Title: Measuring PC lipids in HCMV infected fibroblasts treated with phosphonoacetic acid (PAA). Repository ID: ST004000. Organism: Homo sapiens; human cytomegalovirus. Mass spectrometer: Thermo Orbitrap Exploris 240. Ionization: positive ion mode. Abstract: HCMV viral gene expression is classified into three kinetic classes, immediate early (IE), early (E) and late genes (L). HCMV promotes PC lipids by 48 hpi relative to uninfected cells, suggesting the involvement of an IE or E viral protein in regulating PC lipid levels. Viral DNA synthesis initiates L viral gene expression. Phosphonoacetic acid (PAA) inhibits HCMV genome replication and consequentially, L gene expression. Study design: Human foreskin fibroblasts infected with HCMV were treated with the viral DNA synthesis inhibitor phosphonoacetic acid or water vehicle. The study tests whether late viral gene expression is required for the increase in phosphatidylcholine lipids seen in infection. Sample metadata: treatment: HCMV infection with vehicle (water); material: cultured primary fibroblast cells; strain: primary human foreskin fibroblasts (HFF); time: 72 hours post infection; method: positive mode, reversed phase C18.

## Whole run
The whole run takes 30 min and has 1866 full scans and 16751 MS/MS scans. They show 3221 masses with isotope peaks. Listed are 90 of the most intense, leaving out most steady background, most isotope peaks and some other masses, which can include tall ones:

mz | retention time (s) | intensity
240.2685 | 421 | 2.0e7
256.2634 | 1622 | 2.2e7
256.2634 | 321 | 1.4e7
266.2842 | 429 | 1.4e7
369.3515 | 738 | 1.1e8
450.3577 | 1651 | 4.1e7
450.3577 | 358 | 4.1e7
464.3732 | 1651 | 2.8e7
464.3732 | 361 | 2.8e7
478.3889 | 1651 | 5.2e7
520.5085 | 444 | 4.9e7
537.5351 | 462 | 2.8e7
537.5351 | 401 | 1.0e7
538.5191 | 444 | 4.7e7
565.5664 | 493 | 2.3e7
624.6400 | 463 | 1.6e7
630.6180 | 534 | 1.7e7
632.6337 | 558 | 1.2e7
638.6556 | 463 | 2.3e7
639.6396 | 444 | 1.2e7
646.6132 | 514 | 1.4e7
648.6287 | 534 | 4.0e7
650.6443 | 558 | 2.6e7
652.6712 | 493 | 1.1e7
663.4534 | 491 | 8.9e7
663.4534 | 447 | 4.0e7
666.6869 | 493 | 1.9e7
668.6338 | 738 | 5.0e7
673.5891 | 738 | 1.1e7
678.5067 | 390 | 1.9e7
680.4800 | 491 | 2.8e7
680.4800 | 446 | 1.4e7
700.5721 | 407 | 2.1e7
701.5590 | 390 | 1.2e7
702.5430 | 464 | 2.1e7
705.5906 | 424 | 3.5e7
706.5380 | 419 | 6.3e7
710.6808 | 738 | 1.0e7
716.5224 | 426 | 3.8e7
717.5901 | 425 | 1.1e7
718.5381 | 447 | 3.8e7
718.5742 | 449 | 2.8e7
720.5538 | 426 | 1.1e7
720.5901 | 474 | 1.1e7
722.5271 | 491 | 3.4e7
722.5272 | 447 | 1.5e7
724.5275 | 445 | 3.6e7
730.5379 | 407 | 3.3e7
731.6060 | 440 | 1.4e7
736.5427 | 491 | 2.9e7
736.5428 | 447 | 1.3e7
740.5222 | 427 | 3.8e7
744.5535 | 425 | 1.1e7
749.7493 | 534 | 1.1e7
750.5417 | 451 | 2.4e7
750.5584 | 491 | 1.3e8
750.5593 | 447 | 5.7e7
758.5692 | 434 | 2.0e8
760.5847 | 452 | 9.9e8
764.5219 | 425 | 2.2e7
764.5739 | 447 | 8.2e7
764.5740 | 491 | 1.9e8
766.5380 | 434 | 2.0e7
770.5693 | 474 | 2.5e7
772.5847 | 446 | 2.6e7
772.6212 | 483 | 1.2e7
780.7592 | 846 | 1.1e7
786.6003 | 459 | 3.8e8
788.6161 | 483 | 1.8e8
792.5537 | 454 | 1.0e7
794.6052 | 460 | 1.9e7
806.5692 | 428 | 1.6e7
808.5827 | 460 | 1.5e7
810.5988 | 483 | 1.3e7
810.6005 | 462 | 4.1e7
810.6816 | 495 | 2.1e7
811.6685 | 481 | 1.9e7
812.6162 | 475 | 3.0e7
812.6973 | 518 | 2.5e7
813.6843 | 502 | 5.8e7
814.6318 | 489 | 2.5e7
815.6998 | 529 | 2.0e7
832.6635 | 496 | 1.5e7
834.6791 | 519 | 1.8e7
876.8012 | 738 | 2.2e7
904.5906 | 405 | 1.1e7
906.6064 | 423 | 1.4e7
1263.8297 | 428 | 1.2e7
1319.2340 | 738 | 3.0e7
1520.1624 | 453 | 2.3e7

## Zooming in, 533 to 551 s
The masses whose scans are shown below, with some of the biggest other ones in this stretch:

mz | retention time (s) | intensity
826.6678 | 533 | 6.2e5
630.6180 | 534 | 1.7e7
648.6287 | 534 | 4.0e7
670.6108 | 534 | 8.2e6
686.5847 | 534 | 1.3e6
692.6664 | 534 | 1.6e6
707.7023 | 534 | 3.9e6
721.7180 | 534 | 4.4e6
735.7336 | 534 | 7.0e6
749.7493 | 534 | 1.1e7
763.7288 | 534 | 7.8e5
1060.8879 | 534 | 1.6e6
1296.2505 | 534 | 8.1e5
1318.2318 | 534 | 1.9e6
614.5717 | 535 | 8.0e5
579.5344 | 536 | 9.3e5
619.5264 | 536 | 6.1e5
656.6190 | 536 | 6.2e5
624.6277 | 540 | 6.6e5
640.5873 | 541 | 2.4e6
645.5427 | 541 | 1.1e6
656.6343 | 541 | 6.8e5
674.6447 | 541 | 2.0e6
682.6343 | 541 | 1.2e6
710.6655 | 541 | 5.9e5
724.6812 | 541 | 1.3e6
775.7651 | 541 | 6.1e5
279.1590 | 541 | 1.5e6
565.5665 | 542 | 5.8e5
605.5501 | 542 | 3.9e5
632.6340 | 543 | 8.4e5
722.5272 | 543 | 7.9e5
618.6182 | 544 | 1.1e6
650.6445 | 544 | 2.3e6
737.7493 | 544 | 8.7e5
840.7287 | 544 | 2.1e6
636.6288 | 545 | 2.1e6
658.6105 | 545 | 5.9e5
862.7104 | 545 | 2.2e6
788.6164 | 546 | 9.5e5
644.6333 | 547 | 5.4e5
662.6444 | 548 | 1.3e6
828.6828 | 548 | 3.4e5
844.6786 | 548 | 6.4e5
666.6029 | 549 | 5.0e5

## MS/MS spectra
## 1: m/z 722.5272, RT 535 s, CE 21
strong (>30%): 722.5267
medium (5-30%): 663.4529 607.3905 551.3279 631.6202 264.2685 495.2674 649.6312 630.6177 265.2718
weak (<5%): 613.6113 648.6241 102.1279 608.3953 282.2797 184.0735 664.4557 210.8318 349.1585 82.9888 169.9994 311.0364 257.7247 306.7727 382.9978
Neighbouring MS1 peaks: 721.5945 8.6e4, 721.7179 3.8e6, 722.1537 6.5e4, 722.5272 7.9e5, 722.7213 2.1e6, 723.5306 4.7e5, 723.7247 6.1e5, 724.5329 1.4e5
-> Precursor loses C3H9N to 663.4529. Formula candidates: C45H73NO4P+, score 0.10. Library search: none. The spectrum may be mixed.

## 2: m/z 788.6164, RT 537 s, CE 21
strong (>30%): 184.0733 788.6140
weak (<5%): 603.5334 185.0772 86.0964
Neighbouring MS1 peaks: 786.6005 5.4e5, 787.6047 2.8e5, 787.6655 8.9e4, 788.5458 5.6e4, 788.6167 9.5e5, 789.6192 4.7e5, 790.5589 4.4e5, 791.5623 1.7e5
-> Lipid PC 36:1 (C44H86NO8P, [M+H]+); chains and positions are not fixed.
Assigned peaks: m/z 788.6140 C44H87NO8P+ (precursor) | m/z 184.0733 C5H15NO4P+

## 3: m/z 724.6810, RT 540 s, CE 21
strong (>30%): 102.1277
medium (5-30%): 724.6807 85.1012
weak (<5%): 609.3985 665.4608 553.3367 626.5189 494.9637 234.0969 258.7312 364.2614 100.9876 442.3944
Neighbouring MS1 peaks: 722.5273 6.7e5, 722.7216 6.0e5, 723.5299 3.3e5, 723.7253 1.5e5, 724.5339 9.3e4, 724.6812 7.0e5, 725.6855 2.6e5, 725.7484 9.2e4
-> Best ion formula, uncertain: C45H90NO5+.
Assigned peaks: m/z 724.6807 C45H90NO5+ (precursor) | m/z 85.1012 C6H13+

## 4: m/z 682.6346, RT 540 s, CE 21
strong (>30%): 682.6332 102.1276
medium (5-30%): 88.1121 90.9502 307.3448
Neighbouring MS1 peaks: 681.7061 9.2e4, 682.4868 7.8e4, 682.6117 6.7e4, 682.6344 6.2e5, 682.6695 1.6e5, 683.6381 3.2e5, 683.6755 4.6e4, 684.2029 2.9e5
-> Best ion formula, uncertain: C42H84NO5+. A better scan would help confirm this.
Assigned peaks: m/z 682.6332 C42H84NO5+ (precursor) | m/z 102.1276 C6H16N+ | m/z 88.1121 C5H14N+

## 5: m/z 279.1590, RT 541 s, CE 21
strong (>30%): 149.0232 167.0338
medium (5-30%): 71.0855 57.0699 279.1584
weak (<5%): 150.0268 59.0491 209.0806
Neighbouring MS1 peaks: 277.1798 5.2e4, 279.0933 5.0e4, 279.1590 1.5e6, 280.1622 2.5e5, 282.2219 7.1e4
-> [M+H]+ of C16H22O4; best candidate, uncertain: MEHP, CCCCC(CC)COC(=O)c1ccccc1C(=O)O. Likely class: Benzene and substituted derivatives.
Assigned peaks: m/z 279.1584 C16H23O4+ (precursor) | m/z 167.0338 C8H7O4+ | m/z 149.0232 C8H5O3+ | m/z 71.0855 C5H11+ | m/z 57.0699 C4H9+
Possible structures for C16H22O4 [M+H]+ (probability): MEHP, CCCCC(CC)COC(=O)c1ccccc1C(=O)O 67% | Octyl hydrogen phthalate, CCCCCCCCOC(=O)c1ccccc1C(=O)O 4% | none of these 29%

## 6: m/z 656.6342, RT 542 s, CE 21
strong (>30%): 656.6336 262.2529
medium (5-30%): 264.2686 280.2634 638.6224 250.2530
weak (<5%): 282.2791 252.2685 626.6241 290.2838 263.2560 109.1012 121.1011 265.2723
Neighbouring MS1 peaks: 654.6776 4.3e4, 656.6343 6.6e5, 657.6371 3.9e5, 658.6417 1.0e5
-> Ion formula C44H82NO2+; adduct and structure open.
Assigned peaks: m/z 656.6336 C44H82NO2+ (precursor) | m/z 638.6224 C44H80NO+ (loss of H2O) | m/z 282.2791 C18H36NO+ | m/z 280.2634 C18H34NO+ | m/z 264.2686 C18H34N+ | m/z 262.2529 C18H32N+ | m/z 252.2685 C17H34N+ | m/z 250.2530 C17H32N+

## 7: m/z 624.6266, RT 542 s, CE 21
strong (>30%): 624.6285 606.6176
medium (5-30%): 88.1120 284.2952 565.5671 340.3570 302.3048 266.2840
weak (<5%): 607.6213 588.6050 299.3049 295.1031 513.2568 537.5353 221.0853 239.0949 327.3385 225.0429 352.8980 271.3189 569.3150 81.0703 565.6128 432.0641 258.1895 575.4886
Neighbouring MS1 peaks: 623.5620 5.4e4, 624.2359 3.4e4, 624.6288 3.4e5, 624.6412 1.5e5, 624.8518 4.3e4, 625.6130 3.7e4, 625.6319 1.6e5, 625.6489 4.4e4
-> A weak lead: Cer 40:0;O2, C40H81NO3, [M+H]+. A better scan would help confirm this.
Assigned peaks: m/z 624.6285 C40H82NO3+ (precursor) | m/z 606.6176 C40H80NO2+ (loss of H2O) | m/z 340.3570 C22H46NO+ | m/z 302.3048 C18H40NO2+ | m/z 284.2952 C18H38NO+ | m/z 266.2840 C18H36N+ | m/z 88.1120 C5H14N+

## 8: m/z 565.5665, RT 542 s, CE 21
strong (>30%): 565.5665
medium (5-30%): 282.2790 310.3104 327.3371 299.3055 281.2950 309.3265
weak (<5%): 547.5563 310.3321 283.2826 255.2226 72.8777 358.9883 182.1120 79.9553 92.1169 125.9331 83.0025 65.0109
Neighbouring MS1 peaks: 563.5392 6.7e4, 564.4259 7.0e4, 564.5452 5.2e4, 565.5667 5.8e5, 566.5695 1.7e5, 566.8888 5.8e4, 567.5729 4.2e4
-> Likely N-[2-(hexadecanoylamino)ethyl]octadecanamide, CCCCCCCCCCCCCCCCCC(=O)NCCNC(=O)CCCCCCCCCCCCCCC or a close isomer (C36H72N2O2, [M+H]+).
Assigned peaks: m/z 565.5665 C36H73N2O2+ (precursor) | m/z 547.5563 C36H71N2O+ (loss of H2O) | m/z 327.3371 C20H43N2O+ | m/z 310.3104 C20H40NO+ | m/z 309.3265 C20H41N2+ | m/z 299.3055 C18H39N2O+ | m/z 282.2790 C18H36NO+ | m/z 281.2950 C18H37N2+

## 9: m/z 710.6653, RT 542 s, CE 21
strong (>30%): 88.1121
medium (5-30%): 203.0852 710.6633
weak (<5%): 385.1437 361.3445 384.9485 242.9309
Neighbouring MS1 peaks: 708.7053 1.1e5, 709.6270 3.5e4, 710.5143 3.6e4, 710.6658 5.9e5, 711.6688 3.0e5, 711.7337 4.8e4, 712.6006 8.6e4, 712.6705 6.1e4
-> Best ion formula, uncertain: C44H88NO5+.
Assigned peaks: m/z 710.6633 C44H88NO5+ (precursor) | m/z 88.1121 C5H14N+

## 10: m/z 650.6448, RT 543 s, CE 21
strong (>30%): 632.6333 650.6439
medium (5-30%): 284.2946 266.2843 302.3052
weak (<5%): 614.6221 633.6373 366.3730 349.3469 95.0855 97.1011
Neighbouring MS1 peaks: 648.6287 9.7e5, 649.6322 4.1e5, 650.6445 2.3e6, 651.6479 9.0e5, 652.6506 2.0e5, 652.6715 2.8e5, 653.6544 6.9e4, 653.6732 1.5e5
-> Ion formula C42H84NO3+; adduct and structure open. Likely class: Sphingolipids.
Assigned peaks: m/z 650.6439 C42H84NO3+ (precursor) | m/z 632.6333 C42H82NO2+ (loss of H2O) | m/z 614.6221 C42H80NO+ (loss of 2 H2O) | m/z 302.3052 C18H40NO2+ | m/z 284.2946 C18H38NO+ | m/z 266.2843 C18H36N+

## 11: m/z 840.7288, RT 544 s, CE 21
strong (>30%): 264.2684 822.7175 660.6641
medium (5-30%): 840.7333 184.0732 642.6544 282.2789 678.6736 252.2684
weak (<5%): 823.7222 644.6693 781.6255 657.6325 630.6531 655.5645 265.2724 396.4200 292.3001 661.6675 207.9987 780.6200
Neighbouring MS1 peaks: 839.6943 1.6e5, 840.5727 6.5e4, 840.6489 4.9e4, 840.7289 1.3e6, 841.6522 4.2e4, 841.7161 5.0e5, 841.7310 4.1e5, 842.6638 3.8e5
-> The fragments point to hexosylceramide: HexCer 18:1;O2/26:0, C50H97NO8, [M+H]+.
Assigned peaks: m/z 840.7333 C50H98NO8+ (precursor) | m/z 822.7175 C50H96NO7+ (loss of H2O) | m/z 660.6641 C44H86NO2+ | m/z 644.6693 C44H86NO+ | m/z 642.6544 C44H84NO+ | m/z 282.2789 C18H36NO+ | m/z 264.2684 C18H34N+ | m/z 252.2684 C17H34N+

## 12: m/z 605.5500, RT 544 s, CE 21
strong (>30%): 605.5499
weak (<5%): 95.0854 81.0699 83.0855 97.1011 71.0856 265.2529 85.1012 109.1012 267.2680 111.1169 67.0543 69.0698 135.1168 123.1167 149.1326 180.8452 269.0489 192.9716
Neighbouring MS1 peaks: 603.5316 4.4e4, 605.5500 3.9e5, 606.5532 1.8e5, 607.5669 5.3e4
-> Likely formula C39H74O5 ([M+H-H2O]+, ion C39H73O4+). Likely class: Glycerolipids.
Assigned peaks: m/z 605.5499 C39H73O4+ (precursor) | m/z 267.2680 C18H35O+ | m/z 265.2529 C18H33O+ | m/z 149.1326 C11H17+ | m/z 135.1168 C10H15+ | m/z 123.1167 C9H15+ | m/z 111.1169 C8H15+ | m/z 109.1012 C8H13+ | m/z 97.1011 C7H13+ | m/z 95.0854 C7H11+ | m/z 85.1012 C6H13+ | m/z 83.0855 C6H11+ | m/z 81.0699 C6H9+ | m/z 71.0856 C5H11+ | m/z 69.0698 C5H9+ | m/z 67.0543 C5H7+

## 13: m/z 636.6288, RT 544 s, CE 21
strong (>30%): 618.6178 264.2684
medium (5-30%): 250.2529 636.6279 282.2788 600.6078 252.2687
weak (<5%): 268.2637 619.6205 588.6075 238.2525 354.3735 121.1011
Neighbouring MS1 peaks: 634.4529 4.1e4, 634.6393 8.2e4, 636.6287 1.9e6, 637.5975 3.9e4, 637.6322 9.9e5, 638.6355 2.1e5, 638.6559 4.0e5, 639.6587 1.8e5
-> Fragments are those of a ceramide. Mass fits Cer 41:1;O2, C41H81NO3, as [M+H]+.
Assigned peaks: m/z 636.6279 C41H82NO3+ (precursor) | m/z 618.6178 C41H80NO2+ (loss of H2O) | m/z 600.6078 C41H78NO+ (loss of 2 H2O) | m/z 282.2788 C18H36NO+ | m/z 264.2684 C18H34N+ | m/z 252.2687 C17H34N+ | m/z 250.2529 C17H32N+

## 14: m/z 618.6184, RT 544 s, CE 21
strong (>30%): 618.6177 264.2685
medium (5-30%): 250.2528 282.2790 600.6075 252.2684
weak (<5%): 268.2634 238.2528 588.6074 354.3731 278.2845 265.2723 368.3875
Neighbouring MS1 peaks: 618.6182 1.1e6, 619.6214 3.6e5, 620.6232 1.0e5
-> Appears at about the same time as scan 13, and the two masses fit one molecule, C41H81NO3, as [M+H]+ there and [M+H-H2O]+ here. So this ion is probably C41H80NO2+.
Assigned peaks: m/z 618.6177 C41H80NO2+ (precursor) | m/z 600.6075 C41H78NO+ (loss of H2O) | m/z 588.6074 C40H78NO+ (loss of CH2O) | m/z 282.2790 C18H36NO+ | m/z 268.2634 C17H34NO+ | m/z 264.2685 C18H34N+ | m/z 252.2684 C17H34N+ | m/z 250.2528 C17H32N+ | m/z 238.2528 C16H32N+

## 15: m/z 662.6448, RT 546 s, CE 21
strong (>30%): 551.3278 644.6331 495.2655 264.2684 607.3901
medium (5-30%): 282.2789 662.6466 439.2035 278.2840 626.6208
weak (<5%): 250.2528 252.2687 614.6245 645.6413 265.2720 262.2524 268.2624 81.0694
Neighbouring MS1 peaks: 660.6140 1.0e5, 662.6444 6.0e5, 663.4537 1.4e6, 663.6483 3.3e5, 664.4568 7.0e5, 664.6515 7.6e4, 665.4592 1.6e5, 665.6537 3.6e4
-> ceramide; Cer 18:1;O2/25:1; C43H83NO3; [M+H]+.
Assigned peaks: m/z 662.6466 C43H84NO3+ (precursor) | m/z 644.6331 C43H82NO2+ (loss of H2O) | m/z 614.6245 C42H80NO+ (loss of CH4O2) | m/z 282.2789 C18H36NO+ | m/z 278.2840 C19H36N+ | m/z 264.2684 C18H34N+ | m/z 252.2687 C17H34N+ | m/z 250.2528 C17H32N+

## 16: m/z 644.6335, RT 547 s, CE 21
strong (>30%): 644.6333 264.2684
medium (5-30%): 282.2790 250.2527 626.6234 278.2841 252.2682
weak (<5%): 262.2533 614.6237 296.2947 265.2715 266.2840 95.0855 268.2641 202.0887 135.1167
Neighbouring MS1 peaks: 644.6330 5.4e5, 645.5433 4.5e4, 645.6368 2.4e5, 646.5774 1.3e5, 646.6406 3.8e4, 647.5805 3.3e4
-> Elutes with scan 15, and the two masses fit one molecule, C43H83NO3, as [M+H]+ there and [M+H-H2O]+ here. That would make the ion C43H82NO2+.
Assigned peaks: m/z 644.6333 C43H82NO2+ (precursor) | m/z 626.6234 C43H80NO+ (loss of H2O) | m/z 282.2790 C18H36NO+ | m/z 278.2841 C19H36N+ | m/z 264.2684 C18H34N+ | m/z 252.2682 C17H34N+ | m/z 250.2527 C17H32N+

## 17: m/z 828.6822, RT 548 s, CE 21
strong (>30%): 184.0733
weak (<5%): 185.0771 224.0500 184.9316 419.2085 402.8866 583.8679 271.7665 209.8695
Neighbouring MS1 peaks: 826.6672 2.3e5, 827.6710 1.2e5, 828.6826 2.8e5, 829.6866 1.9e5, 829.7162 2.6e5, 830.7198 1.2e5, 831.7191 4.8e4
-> Lipid: PC O-40:2 (C48H94NO7P, [M+H]+). Sum composition; the individual chains are not resolved.
Assigned peaks: m/z 184.0733 C5H15NO4P+

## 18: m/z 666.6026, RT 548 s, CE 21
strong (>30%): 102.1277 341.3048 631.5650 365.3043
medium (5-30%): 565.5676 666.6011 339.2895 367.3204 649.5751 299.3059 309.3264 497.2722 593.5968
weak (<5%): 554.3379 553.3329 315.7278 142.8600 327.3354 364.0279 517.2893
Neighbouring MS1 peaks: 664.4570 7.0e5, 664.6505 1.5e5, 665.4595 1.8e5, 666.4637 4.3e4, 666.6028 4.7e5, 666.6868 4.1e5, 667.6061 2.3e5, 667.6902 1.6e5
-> Ion formula C41H80NO5+; adduct and structure open. Likely class: Glycerolipids.
Assigned peaks: m/z 666.6011 C41H80NO5+ (precursor) | m/z 649.5751 C41H77O5+ (loss of NH3) | m/z 631.5650 C41H75O4+ (loss of H2O + NH3) | m/z 367.3204 C23H43O3+ | m/z 365.3043 C23H41O3+ | m/z 341.3048 C21H41O3+ | m/z 339.2895 C21H39O3+

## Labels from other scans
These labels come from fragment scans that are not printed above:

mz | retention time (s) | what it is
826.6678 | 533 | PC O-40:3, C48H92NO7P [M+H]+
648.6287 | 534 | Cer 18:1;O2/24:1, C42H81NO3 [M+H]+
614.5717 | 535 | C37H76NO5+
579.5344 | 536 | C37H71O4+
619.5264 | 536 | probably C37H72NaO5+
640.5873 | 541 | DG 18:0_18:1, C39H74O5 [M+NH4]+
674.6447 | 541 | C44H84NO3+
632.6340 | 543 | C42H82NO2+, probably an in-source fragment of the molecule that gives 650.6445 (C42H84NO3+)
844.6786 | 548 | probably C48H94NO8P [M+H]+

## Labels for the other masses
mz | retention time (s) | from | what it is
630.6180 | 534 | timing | probably [M+H-H2O]+ of the molecule that gives 648.6287 (Cer 18:1;O2/24:1)
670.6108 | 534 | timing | probably [M+Na]+ of the molecule that gives 648.6287 (Cer 18:1;O2/24:1)
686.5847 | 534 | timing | probably [M+K]+ of the molecule that gives 648.6287 (Cer 18:1;O2/24:1)
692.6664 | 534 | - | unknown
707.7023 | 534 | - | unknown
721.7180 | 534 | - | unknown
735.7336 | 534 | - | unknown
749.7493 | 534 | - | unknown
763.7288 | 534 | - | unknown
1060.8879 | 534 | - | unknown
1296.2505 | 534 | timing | probably [2M+H]+ of the molecule that gives 648.6287 (Cer 18:1;O2/24:1)
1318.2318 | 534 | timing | probably [2M+Na]+ of the molecule that gives 648.6287 (Cer 18:1;O2/24:1)
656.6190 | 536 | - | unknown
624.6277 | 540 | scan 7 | tentatively Cer 40:0;O2, C40H81NO3 [M+H]+
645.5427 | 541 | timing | probably [M+Na]+ of the molecule that gives 640.5873 (DG 18:0_18:1)
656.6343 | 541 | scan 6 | C44H82NO2+
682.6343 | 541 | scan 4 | tentatively C42H84NO5+
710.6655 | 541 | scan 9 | tentatively C44H88NO5+
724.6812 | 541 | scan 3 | tentatively C45H90NO5+
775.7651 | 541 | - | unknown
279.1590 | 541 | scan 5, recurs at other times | tentatively MEHP, C16H22O4 [M+H]+, usually a lab contaminant (perhaps background, or a peak's tail)
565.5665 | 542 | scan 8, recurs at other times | likely N-[2-(hexadecanoylamino)ethyl]octadecanamide or an isomer, C36H72N2O2 [M+H]+, usually a lab contaminant (perhaps background, or a peak's tail)
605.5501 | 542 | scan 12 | probably C39H74O5 [M+H-H2O]+
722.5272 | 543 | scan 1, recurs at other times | unknown (perhaps background, or a peak's tail)
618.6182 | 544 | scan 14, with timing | probably [M+H-H2O]+ of the molecule that gives 636.6288 (Cer 41:1;O2)
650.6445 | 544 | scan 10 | C42H84NO3+
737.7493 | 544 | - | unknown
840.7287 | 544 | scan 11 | HexCer 18:1;O2/26:0, C50H97NO8 [M+H]+
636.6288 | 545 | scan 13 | Cer 41:1;O2, C41H81NO3 [M+H]+
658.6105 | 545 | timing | probably [M+Na]+ of the molecule that gives 636.6288 (Cer 41:1;O2)
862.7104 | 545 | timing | probably [M+Na]+ of the molecule that gives 840.7287 (HexCer 18:1;O2/26:0)
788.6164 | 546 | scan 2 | PC 36:1, C44H86NO8P [M+H]+
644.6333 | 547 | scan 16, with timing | probably [M+H-H2O]+ of the molecule that gives 662.6444 (Cer 18:1;O2/25:1)
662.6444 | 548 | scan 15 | Cer 18:1;O2/25:1, C43H83NO3 [M+H]+
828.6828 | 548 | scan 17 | PC O-40:2, C48H94NO7P [M+H]+
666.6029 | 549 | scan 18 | C41H80NO5+

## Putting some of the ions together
- At 534 s, 6 masses probably come from one molecule, Cer 18:1;O2/24:1 (C42H81NO3): 648.6287 [M+H]+, 670.6108 [M+Na]+, 686.5847 [M+K]+, 630.6180 [M+H-H2O]+, 1296.2505 [2M+H]+ and 1318.2318 [2M+Na]+.
- At 541 s, 2 masses probably come from one molecule, DG 18:0_18:1 (C39H74O5): 640.5873 [M+NH4]+ and 645.5427 [M+Na]+.
- At 544 s, 2 masses probably come from one molecule, HexCer 18:1;O2/26:0 (C50H97NO8): 840.7287 [M+H]+ and 862.7104 [M+Na]+.
- At 545 s, 3 masses probably come from one molecule, Cer 41:1;O2 (C41H81NO3): 636.6288 [M+H]+, 658.6105 [M+Na]+ and 618.6182 [M+H-H2O]+.
- At 548 s, 2 masses probably come from one molecule, Cer 18:1;O2/25:1 (C43H83NO3): 662.6444 [M+H]+ and 644.6333 [M+H-H2O]+.